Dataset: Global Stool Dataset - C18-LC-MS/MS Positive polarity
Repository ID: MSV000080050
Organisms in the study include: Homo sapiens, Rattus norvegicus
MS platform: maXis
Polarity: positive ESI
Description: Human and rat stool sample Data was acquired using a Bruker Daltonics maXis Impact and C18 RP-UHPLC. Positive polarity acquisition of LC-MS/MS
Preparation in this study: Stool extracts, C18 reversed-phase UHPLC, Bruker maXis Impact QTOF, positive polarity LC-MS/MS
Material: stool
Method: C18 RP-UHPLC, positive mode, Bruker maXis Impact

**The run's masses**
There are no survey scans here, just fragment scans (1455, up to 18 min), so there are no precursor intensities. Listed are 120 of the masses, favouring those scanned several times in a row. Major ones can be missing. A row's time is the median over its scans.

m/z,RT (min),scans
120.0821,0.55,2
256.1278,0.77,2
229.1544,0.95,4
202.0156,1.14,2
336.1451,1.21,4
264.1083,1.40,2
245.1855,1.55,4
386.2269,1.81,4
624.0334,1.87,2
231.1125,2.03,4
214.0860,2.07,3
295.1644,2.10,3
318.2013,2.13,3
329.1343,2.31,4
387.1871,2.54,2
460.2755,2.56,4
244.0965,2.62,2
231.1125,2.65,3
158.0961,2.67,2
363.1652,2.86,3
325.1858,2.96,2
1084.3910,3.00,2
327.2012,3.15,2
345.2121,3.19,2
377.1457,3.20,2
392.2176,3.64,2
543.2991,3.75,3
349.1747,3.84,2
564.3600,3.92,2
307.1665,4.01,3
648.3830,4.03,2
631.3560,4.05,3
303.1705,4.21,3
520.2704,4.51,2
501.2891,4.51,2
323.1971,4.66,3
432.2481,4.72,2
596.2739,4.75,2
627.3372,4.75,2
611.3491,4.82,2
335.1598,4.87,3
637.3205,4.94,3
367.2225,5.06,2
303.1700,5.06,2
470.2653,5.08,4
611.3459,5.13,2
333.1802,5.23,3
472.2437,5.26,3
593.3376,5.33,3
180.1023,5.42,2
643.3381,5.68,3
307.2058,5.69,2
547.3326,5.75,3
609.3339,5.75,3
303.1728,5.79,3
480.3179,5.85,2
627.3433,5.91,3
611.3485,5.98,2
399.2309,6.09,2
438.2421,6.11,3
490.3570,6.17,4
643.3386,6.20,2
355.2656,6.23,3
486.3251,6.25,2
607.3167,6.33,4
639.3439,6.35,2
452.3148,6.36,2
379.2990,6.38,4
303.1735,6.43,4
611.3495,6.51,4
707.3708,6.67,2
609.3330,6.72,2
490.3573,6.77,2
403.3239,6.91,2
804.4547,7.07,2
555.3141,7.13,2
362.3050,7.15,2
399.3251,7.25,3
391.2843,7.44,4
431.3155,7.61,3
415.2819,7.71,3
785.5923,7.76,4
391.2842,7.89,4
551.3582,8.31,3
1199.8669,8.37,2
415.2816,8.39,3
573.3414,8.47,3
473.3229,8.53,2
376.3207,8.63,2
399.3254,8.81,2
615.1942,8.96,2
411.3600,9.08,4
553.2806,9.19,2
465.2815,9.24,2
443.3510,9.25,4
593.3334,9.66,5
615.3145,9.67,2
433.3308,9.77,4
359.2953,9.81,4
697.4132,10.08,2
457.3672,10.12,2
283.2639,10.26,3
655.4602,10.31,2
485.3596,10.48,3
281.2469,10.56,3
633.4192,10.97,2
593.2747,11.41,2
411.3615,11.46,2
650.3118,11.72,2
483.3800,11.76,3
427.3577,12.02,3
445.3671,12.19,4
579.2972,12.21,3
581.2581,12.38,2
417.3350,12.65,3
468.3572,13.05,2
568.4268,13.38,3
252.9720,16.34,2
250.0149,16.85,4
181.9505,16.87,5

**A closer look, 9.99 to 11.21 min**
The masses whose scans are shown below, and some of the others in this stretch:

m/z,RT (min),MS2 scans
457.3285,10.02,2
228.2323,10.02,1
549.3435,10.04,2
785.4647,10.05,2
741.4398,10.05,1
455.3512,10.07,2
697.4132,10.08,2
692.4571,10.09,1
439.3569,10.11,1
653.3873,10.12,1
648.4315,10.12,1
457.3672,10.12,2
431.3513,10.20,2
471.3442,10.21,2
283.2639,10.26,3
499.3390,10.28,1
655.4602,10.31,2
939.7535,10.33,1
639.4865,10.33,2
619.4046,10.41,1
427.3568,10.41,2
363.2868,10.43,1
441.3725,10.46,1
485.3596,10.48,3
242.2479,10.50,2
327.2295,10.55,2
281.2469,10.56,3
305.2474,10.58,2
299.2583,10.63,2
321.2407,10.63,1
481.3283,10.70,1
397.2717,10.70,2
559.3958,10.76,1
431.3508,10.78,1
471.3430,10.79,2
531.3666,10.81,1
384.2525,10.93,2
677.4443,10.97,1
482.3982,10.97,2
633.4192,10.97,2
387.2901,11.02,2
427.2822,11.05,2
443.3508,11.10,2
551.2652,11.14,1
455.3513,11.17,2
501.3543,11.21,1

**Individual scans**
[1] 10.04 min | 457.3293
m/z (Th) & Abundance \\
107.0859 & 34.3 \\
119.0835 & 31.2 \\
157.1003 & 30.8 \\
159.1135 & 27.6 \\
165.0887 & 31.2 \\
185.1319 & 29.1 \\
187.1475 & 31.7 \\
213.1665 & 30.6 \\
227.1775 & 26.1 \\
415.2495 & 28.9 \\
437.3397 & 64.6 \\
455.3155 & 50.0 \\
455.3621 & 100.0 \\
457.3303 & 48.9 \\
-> Ion formula probably C29H45O4+. This scan alone may not settle the call. Much of the strong signal is not assigned to this ion.

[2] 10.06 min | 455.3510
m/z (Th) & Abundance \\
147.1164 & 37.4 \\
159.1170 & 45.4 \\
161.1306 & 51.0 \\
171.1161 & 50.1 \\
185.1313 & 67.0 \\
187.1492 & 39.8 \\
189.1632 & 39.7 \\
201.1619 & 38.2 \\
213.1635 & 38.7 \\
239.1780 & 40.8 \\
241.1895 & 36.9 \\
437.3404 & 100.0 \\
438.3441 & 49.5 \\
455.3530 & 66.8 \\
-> Composition C30H47O3+; not identified further.

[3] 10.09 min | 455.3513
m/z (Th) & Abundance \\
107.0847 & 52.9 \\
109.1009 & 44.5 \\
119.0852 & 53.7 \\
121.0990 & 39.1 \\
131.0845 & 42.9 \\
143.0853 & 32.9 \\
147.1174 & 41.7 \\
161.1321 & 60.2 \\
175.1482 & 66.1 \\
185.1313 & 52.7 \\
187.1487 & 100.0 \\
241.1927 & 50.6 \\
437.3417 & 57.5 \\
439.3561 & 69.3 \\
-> Composition C30H47O3+; not identified further. (p = 1.00).
Structure candidates for C30H46O3 [M+H]+, most likely first:
  Betulonic acid, C=C(C)C1CCC2(C(=O)O)CCC3(C)C(CCC4C5(C)CCC(=O)C(C)(C)C5CCC43C)C12, p=0.12
  Ganoderic Acid Y, CC(=CCCC(C)C1CCC2(C)C3=CCC4C(C)(CCC(O)C4(C)C)C3=CCC12C)C(=O)O, p=0.07
  3-Hydroxy-11-ursen-28,13-olide, CC1CCC23CCC4(C)C5(C)CCC6C(C)(C)C(O)CCC6(C)C5C=CC4(OC2=O)C3C1C, p=0.04
  9(11)-Dehydroglycyrrhetic acid, CC1(C(=O)O)CCC2(C)CCC3(C)C(=CC=C4C5(C)CCC(O)C(C)(C)C5CCC43C)C2C1, p=0.03
  none of these, p=0.74
Annotated peaks:
  107.0847: C8H11+
  109.1009: C8H13+
  119.0852: C9H11+
  131.0845: C10H11+
  143.0853: C11H11+
  147.1174: C11H15+
  161.1321: C12H17+
  175.1482: C13H19+
  185.1313: C14H17+
  187.1487: C14H19+
  437.3417: C30H45O2+ (H2O lost)

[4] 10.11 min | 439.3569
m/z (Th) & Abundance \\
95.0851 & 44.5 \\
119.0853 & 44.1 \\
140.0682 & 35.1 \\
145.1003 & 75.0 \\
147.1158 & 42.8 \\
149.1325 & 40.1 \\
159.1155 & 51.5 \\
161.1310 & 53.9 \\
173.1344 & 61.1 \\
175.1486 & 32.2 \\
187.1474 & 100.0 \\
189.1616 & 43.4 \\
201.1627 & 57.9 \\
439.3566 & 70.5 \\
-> Composition C30H47O2+; not identified further. (p = 1.00).
Annotated peaks:
  95.0851: C7H11+
  119.0853: C9H11+
  145.1003: C11H13+
  147.1158: C11H15+
  149.1325: C11H17+
  159.1155: C12H15+
  175.1486: C13H19+
  187.1474: C14H19+
  201.1627: C15H21+
  439.3566: precursor

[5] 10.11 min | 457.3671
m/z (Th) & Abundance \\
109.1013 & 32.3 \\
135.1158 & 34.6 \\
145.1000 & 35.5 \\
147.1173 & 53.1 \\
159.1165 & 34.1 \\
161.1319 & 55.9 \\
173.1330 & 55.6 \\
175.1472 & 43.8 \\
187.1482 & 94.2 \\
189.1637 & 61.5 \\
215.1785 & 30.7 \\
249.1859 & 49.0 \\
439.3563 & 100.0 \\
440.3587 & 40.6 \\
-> Composition C30H49O3+; not identified further. (p = 1.00). Class: Steroids and steroid derivatives.
Annotated peaks:
  109.1013: C8H13+
  135.1158: C10H15+
  145.1000: C11H13+
  147.1173: C11H15+
  159.1165: C12H15+
  161.1319: C12H17+
  173.1330: C13H17+
  175.1472: C13H19+
  187.1482: C14H19+
  189.1637: C14H21+
  215.1785: C16H23+
  439.3563: C30H47O2+ (H2O lost)

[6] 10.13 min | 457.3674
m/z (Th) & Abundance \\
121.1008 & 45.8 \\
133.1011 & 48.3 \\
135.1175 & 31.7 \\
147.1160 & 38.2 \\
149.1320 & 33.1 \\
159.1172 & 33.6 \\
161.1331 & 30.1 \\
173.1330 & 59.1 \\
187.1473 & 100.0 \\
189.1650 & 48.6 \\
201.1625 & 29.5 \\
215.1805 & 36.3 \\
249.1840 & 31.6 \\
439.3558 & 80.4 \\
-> Composition C30H49O3+; not identified further. (p = 1.00). Class: Steroids and steroid derivatives.
Annotated peaks:
  121.1008: C9H13+
  133.1011: C10H13+
  135.1175: C10H15+
  147.1160: C11H15+
  149.1320: C11H17+
  159.1172: C12H15+
  173.1330: C13H17+
  187.1473: C14H19+
  201.1625: C15H21+
  249.1840: C16H25O2+
  439.3558: C30H47O2+ (H2O lost)

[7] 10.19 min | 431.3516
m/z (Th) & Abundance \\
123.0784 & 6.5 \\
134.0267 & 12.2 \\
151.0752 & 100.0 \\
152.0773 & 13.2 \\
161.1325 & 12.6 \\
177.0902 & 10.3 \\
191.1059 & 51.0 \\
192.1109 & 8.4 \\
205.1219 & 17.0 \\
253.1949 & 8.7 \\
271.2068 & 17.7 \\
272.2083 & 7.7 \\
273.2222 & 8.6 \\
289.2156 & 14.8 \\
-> Ion formula probably C28H47O3+. (p = 0.82).
Structure candidates for C28H46O3 [M+H]+, most likely first:
  Cc1c(O)cc2c(c1C)OC(C)(CCCC(C)CCCC(C)CCCC(C)C=O)CC2 (in silico), p=0.13
  Cc1c(O)cc2c(c1C)OC(C)(CCCC(C)CCCC(C)CCC1OC1(C)C)CC2 (in silico), p=0.04
  none of these, p=0.83
Annotated peaks:
  151.0752: C9H11O2+
  161.1325: C12H17+
  177.0902: C11H13O2+
  191.1059: C12H15O2+
  205.1219: C13H17O2+
  289.2156: C19H29O2+

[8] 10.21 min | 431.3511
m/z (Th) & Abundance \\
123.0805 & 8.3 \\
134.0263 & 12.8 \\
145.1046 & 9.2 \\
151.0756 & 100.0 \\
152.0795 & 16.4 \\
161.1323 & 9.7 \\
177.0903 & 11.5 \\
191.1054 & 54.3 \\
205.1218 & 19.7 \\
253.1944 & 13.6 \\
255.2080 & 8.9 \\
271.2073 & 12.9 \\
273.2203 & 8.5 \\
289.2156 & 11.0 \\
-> Ion formula probably C28H47O3+. (p = 0.82).
Structure candidates for C28H46O3 [M+H]+, most likely first:
  Cc1c(O)cc2c(c1C)OC(C)(CCCC(C)CCCC(C)CCCC(C)C=O)CC2 (in silico), p=0.13
  Cc1c(O)cc2c(c1C)OC(C)(CCCC(C)CCCC(C)CCC1OC1(C)C)CC2 (in silico), p=0.04
  none of these, p=0.83
Annotated peaks:
  123.0805: C8H11O+
  151.0756: C9H11O2+
  161.1323: C12H17+
  177.0903: C11H13O2+
  191.1054: C12H15O2+
  205.1218: C13H17O2+
  273.2203: C19H29O+
  289.2156: C19H29O2+

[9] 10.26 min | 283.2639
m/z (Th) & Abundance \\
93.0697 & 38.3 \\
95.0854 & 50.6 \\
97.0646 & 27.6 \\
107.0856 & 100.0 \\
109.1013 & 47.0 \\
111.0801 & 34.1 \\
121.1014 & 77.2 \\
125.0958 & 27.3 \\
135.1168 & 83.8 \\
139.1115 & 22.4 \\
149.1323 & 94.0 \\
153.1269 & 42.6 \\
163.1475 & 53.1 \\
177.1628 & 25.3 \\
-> Composition C18H35O2+; not identified further. (p = 1.00). Class: Fatty Acyls.
Annotated peaks:
  93.0697: C7H9+
  95.0854: C7H11+
  97.0646: C6H9O+
  107.0856: C8H11+
  109.1013: C8H13+
  111.0801: C7H11O+
  121.1014: C9H13+
  125.0958: C8H13O+
  135.1168: C10H15+
  139.1115: C9H15O+
  149.1323: C11H17+
  153.1269: C10H17O+

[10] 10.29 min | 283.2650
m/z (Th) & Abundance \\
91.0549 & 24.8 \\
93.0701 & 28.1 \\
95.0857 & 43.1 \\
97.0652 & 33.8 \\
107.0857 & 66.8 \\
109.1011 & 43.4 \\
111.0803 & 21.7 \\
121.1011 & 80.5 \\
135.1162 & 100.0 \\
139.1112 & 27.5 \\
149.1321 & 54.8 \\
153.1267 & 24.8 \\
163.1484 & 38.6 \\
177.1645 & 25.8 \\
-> Low-mass fragments fit 109.1011 C8H13+, 95.0857 C7H11+.

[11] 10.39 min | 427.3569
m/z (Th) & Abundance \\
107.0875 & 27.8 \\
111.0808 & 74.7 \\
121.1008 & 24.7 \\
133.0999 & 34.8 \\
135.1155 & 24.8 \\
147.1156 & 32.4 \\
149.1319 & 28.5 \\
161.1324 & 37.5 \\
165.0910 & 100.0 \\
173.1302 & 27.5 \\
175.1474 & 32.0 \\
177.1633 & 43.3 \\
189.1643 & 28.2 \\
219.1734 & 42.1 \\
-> C29H47O2+; most likely C29H46O2 as [M+H]+. No structure assigned. (p = 0.77).
Annotated peaks:
  111.0808: C7H11O+
  121.1008: C9H13+
  133.0999: C10H13+
  135.1155: C10H15+
  147.1156: C11H15+
  149.1319: C11H17+
  161.1324: C12H17+
  165.0910: C10H13O2+
  175.1474: C13H19+
  177.1633: C13H21+
  189.1643: C14H21+
  219.1734: C15H23O+

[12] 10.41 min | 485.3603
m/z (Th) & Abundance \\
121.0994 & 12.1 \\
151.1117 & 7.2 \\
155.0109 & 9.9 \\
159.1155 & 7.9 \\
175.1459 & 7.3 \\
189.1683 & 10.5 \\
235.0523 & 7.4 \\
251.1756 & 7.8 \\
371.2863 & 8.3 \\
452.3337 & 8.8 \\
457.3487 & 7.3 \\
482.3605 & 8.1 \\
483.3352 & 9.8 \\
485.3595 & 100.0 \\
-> Ion formula probably C31H49O4+. This scan alone may not settle the call.

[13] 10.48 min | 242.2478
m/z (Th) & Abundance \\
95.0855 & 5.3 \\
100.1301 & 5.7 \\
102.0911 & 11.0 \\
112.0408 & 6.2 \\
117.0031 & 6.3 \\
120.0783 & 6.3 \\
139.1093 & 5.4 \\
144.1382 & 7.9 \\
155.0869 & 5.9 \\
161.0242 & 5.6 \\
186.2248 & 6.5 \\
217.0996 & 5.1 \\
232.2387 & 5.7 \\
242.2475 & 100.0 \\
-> Ion formula probably C15H32NO+.

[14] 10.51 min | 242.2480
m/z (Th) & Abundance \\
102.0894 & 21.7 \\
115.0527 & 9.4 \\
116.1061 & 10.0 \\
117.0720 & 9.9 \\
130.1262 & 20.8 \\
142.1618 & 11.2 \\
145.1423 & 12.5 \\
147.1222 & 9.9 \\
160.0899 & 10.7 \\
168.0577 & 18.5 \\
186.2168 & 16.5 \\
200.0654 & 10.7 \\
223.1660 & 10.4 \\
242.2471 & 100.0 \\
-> Ion formula probably C15H32NO+. This scan alone may not settle the call. Much of the strong signal is not assigned to this ion.

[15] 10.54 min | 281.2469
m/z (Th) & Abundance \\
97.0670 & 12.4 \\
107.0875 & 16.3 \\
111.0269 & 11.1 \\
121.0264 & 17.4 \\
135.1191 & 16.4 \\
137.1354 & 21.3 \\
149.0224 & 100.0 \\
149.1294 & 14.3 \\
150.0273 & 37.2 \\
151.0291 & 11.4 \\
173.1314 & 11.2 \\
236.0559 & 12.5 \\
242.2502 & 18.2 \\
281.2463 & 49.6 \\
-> Composition C18H33O2+; not identified further. This scan alone may not settle the call. Much of the strong signal is not assigned to this ion.

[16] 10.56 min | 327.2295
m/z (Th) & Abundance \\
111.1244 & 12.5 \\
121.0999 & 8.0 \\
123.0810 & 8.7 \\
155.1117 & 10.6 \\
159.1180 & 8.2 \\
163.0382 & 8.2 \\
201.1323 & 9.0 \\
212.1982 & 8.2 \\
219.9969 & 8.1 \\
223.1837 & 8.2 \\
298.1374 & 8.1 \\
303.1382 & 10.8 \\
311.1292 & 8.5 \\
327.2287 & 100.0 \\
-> Ion formula probably C20H32NaO2+. This scan alone may not settle the call.

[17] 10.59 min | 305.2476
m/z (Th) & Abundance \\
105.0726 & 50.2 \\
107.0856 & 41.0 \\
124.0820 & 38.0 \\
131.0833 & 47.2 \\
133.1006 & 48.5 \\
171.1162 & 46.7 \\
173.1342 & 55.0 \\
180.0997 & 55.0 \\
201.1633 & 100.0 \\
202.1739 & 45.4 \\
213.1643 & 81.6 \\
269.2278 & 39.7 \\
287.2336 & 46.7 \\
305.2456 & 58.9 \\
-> Composition C20H33O2+; not identified further. Much of the strong signal is not assigned to this ion.

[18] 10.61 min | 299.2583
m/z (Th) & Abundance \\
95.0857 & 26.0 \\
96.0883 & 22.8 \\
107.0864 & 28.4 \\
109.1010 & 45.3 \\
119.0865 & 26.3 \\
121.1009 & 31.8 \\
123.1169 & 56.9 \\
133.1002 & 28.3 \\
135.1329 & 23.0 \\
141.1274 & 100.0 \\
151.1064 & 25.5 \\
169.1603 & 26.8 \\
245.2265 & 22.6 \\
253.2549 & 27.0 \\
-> [M+H]+ of C18H34O3; best candidate, uncertain: 10-Oxooctadecanoic acid, CCCCCCCCC(=O)CCCCCCCCC(=O)O.

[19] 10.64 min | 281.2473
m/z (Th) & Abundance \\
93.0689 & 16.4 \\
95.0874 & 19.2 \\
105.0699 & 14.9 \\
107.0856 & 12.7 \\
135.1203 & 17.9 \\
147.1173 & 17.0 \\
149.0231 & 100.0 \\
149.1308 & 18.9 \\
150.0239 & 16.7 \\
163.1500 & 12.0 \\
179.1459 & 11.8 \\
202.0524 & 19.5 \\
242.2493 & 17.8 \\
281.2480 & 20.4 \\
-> Ion formula probably C18H33O2+. Much of the strong signal is not assigned to this ion.

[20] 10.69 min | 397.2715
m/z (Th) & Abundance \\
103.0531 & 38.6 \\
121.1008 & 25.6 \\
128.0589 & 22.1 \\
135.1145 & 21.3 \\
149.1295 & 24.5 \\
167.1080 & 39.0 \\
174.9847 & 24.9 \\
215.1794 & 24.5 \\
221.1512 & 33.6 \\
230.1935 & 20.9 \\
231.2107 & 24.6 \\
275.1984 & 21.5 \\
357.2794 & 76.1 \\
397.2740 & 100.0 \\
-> Low-mass fragments fit 121.1008 C9H13+.

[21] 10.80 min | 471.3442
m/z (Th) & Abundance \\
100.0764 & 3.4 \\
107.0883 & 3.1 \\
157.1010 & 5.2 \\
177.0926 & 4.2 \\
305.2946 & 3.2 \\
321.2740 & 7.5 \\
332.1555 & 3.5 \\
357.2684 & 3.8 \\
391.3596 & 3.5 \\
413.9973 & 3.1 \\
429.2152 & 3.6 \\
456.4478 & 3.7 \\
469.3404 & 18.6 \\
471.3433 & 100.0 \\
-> Ion formula probably C28H48NaO4+.

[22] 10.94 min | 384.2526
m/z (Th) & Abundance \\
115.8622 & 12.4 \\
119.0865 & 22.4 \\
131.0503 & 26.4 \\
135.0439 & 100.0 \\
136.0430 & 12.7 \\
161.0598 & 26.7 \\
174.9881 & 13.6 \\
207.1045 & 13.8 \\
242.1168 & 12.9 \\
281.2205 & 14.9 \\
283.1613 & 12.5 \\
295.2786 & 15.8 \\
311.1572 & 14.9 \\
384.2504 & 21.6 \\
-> Tentatively guineensine, CC(C)CNC(=O)C=CC=CCCCCCCC=Cc1ccc2c(c1)OCO2 or a related isomer (C24H33NO3, [M+H]+). Much of the strong signal is not assigned to this ion.

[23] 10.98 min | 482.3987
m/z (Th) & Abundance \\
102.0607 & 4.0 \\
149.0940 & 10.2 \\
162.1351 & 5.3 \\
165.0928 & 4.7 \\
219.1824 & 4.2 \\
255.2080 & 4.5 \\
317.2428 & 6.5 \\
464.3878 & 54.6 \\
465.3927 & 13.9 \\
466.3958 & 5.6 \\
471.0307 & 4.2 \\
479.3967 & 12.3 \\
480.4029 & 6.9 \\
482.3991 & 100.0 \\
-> Candidate ion formulas, none certain: C32H52NO2+ 0.48. Neutral losses: H2O to 464.3878.

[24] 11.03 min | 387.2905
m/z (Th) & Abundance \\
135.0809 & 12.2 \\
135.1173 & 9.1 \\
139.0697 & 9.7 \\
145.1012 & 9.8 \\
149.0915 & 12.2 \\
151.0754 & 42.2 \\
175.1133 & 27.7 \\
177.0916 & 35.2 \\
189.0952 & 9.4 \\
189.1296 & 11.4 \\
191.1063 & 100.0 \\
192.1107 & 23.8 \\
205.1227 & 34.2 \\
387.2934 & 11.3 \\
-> Ion formula probably C25H39O3+. This scan alone may not settle the call. (p = 0.85).
Annotated peaks:
  135.0809: C9H11O+
  135.1173: C10H15+
  145.1012: C11H13+
  151.0754: C9H11O2+
  191.1063: C12H15O2+
  205.1227: C13H17O2+

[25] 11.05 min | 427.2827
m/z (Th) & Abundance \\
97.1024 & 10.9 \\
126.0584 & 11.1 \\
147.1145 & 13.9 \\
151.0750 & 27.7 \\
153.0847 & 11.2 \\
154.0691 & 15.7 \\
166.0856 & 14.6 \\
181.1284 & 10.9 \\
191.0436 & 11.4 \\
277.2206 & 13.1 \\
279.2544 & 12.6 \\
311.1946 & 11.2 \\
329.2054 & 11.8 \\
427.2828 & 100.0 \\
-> Ion formula probably C25H40NaO4+. This ion alone may not settle the call.

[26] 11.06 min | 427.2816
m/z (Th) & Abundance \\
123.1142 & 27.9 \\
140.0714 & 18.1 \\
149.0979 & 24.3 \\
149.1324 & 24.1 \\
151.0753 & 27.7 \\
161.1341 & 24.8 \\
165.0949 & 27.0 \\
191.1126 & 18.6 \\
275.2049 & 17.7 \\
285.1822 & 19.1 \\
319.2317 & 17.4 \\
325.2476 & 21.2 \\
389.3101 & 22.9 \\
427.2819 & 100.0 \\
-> Ion formula probably C25H40NaO4+. This ion alone may not settle the call. Much of the strong signal is not assigned to this ion.

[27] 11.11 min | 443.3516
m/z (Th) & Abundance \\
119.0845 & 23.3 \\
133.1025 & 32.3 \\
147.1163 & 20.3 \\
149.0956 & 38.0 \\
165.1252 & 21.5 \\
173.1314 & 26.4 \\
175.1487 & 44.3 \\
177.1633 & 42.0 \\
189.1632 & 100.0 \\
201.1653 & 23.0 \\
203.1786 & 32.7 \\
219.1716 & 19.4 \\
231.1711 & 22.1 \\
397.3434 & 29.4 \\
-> Ion formula probably C29H47O3+. This scan alone may not settle the call. (p = 0.79).
Annotated peaks:
  119.0845: C9H11+
  147.1163: C11H15+
  149.0956: C10H13O+
  173.1314: C13H17+
  175.1487: C13H19+
  177.1633: C13H21+
  189.1632: C14H21+
  203.1786: C15H23+

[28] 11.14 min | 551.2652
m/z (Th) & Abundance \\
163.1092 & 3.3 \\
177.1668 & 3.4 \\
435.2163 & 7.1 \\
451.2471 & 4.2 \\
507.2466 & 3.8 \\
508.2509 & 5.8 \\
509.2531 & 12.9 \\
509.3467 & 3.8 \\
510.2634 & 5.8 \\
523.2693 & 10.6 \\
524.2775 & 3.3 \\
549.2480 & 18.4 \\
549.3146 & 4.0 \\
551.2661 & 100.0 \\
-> Neutral losses: CO to 523.2693, C2H2O to 509.2531.

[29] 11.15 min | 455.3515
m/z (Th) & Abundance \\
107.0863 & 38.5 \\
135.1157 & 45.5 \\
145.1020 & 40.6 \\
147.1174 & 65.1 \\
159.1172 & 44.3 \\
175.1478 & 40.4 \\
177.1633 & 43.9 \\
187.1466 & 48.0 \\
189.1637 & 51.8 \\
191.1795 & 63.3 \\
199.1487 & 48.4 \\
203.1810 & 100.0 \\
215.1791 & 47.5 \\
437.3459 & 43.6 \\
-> C30H47O3+; most likely C30H46O3 as [M+H]+. No structure assigned. (p = 0.75). Class: Prenol lipids.
Annotated peaks:
  107.0863: C8H11+
  135.1157: C10H15+
  147.1174: C11H15+
  159.1172: C12H15+
  175.1478: C13H19+
  177.1633: C13H21+
  189.1637: C14H21+
  191.1795: C14H23+
  199.1487: C15H19+
  215.1791: C16H23+

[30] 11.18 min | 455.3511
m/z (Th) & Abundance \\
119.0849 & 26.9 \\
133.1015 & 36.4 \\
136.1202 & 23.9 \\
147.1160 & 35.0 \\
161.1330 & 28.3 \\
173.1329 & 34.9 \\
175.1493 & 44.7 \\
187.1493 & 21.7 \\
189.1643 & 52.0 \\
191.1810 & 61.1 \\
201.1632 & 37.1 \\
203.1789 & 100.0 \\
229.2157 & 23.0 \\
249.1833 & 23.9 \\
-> Composition C30H47O3+; not identified further. (p = 1.00). Class: Prenol lipids.
Structure candidates for C30H46O3 [M+H]+, most likely first:
  3-Hydroxy-11-ursen-28,13-olide, CC1CCC23CCC4(C)C5(C)CCC6C(C)(C)C(O)CCC6(C)C5C=CC4(OC2=O)C3C1C, p=0.21
  Abruslactone A, CC12CC(OC1=O)C1(C)CCC3(C)C(=CCC4C5(C)CCC(O)C(C)(C)C5CCC43C)C1C2, p=0.10
  none of these, p=0.69
Annotated peaks:
  119.0849: C9H11+
  133.1015: C10H13+
  147.1160: C11H15+
  161.1330: C12H17+
  173.1329: C13H17+
  189.1643: C14H21+
  201.1632: C15H21+
  203.1789: C15H23+
  229.2157: C14H29O2+

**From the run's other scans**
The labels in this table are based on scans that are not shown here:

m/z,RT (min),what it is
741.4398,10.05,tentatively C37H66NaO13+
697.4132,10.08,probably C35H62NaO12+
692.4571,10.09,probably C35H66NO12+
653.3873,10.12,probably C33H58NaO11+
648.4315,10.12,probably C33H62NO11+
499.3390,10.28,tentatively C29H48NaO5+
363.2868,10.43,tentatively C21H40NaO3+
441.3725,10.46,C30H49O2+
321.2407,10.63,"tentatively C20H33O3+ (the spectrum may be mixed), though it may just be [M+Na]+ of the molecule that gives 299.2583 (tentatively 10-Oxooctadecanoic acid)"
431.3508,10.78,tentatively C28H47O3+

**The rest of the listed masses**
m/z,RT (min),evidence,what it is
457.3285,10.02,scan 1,tentatively C29H45O4+ (the spectrum may be mixed)
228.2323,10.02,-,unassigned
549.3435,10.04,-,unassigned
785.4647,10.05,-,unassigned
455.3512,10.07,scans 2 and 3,probably C30H47O3+
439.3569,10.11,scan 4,C30H47O2+
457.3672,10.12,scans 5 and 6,C30H49O3+
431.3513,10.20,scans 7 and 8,tentatively C28H47O3+
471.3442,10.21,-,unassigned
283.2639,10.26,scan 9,C18H35O2+
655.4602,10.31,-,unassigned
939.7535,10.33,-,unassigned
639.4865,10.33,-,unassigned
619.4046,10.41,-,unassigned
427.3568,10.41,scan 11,probably C29H46O2 [M+H]+
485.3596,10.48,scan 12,tentatively C31H49O4+
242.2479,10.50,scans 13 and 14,tentatively C15H32NO+
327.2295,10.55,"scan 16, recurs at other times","tentatively C20H32NaO2+ (perhaps background, or a peak's tail)"
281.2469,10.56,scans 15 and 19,probably C18H33O2+ (the spectrum may be mixed)
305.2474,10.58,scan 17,probably C20H33O2+ (the spectrum may be mixed)
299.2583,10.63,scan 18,"tentatively 10-Oxooctadecanoic acid, C18H34O3 [M+H]+"
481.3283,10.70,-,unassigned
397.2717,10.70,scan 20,unassigned
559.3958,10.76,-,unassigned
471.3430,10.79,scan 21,tentatively C28H48NaO4+
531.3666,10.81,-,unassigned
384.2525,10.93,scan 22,"tentatively guineensine or an isomer, C24H33NO3 [M+H]+ (the spectrum may be mixed)"
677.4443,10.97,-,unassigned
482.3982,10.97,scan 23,unassigned
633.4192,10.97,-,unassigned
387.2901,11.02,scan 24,tentatively C25H39O3+
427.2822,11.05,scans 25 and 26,tentatively C25H40NaO4+
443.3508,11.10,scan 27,tentatively C29H47O3+
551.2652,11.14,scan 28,unassigned
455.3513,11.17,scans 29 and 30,probably C30H46O3 [M+H]+
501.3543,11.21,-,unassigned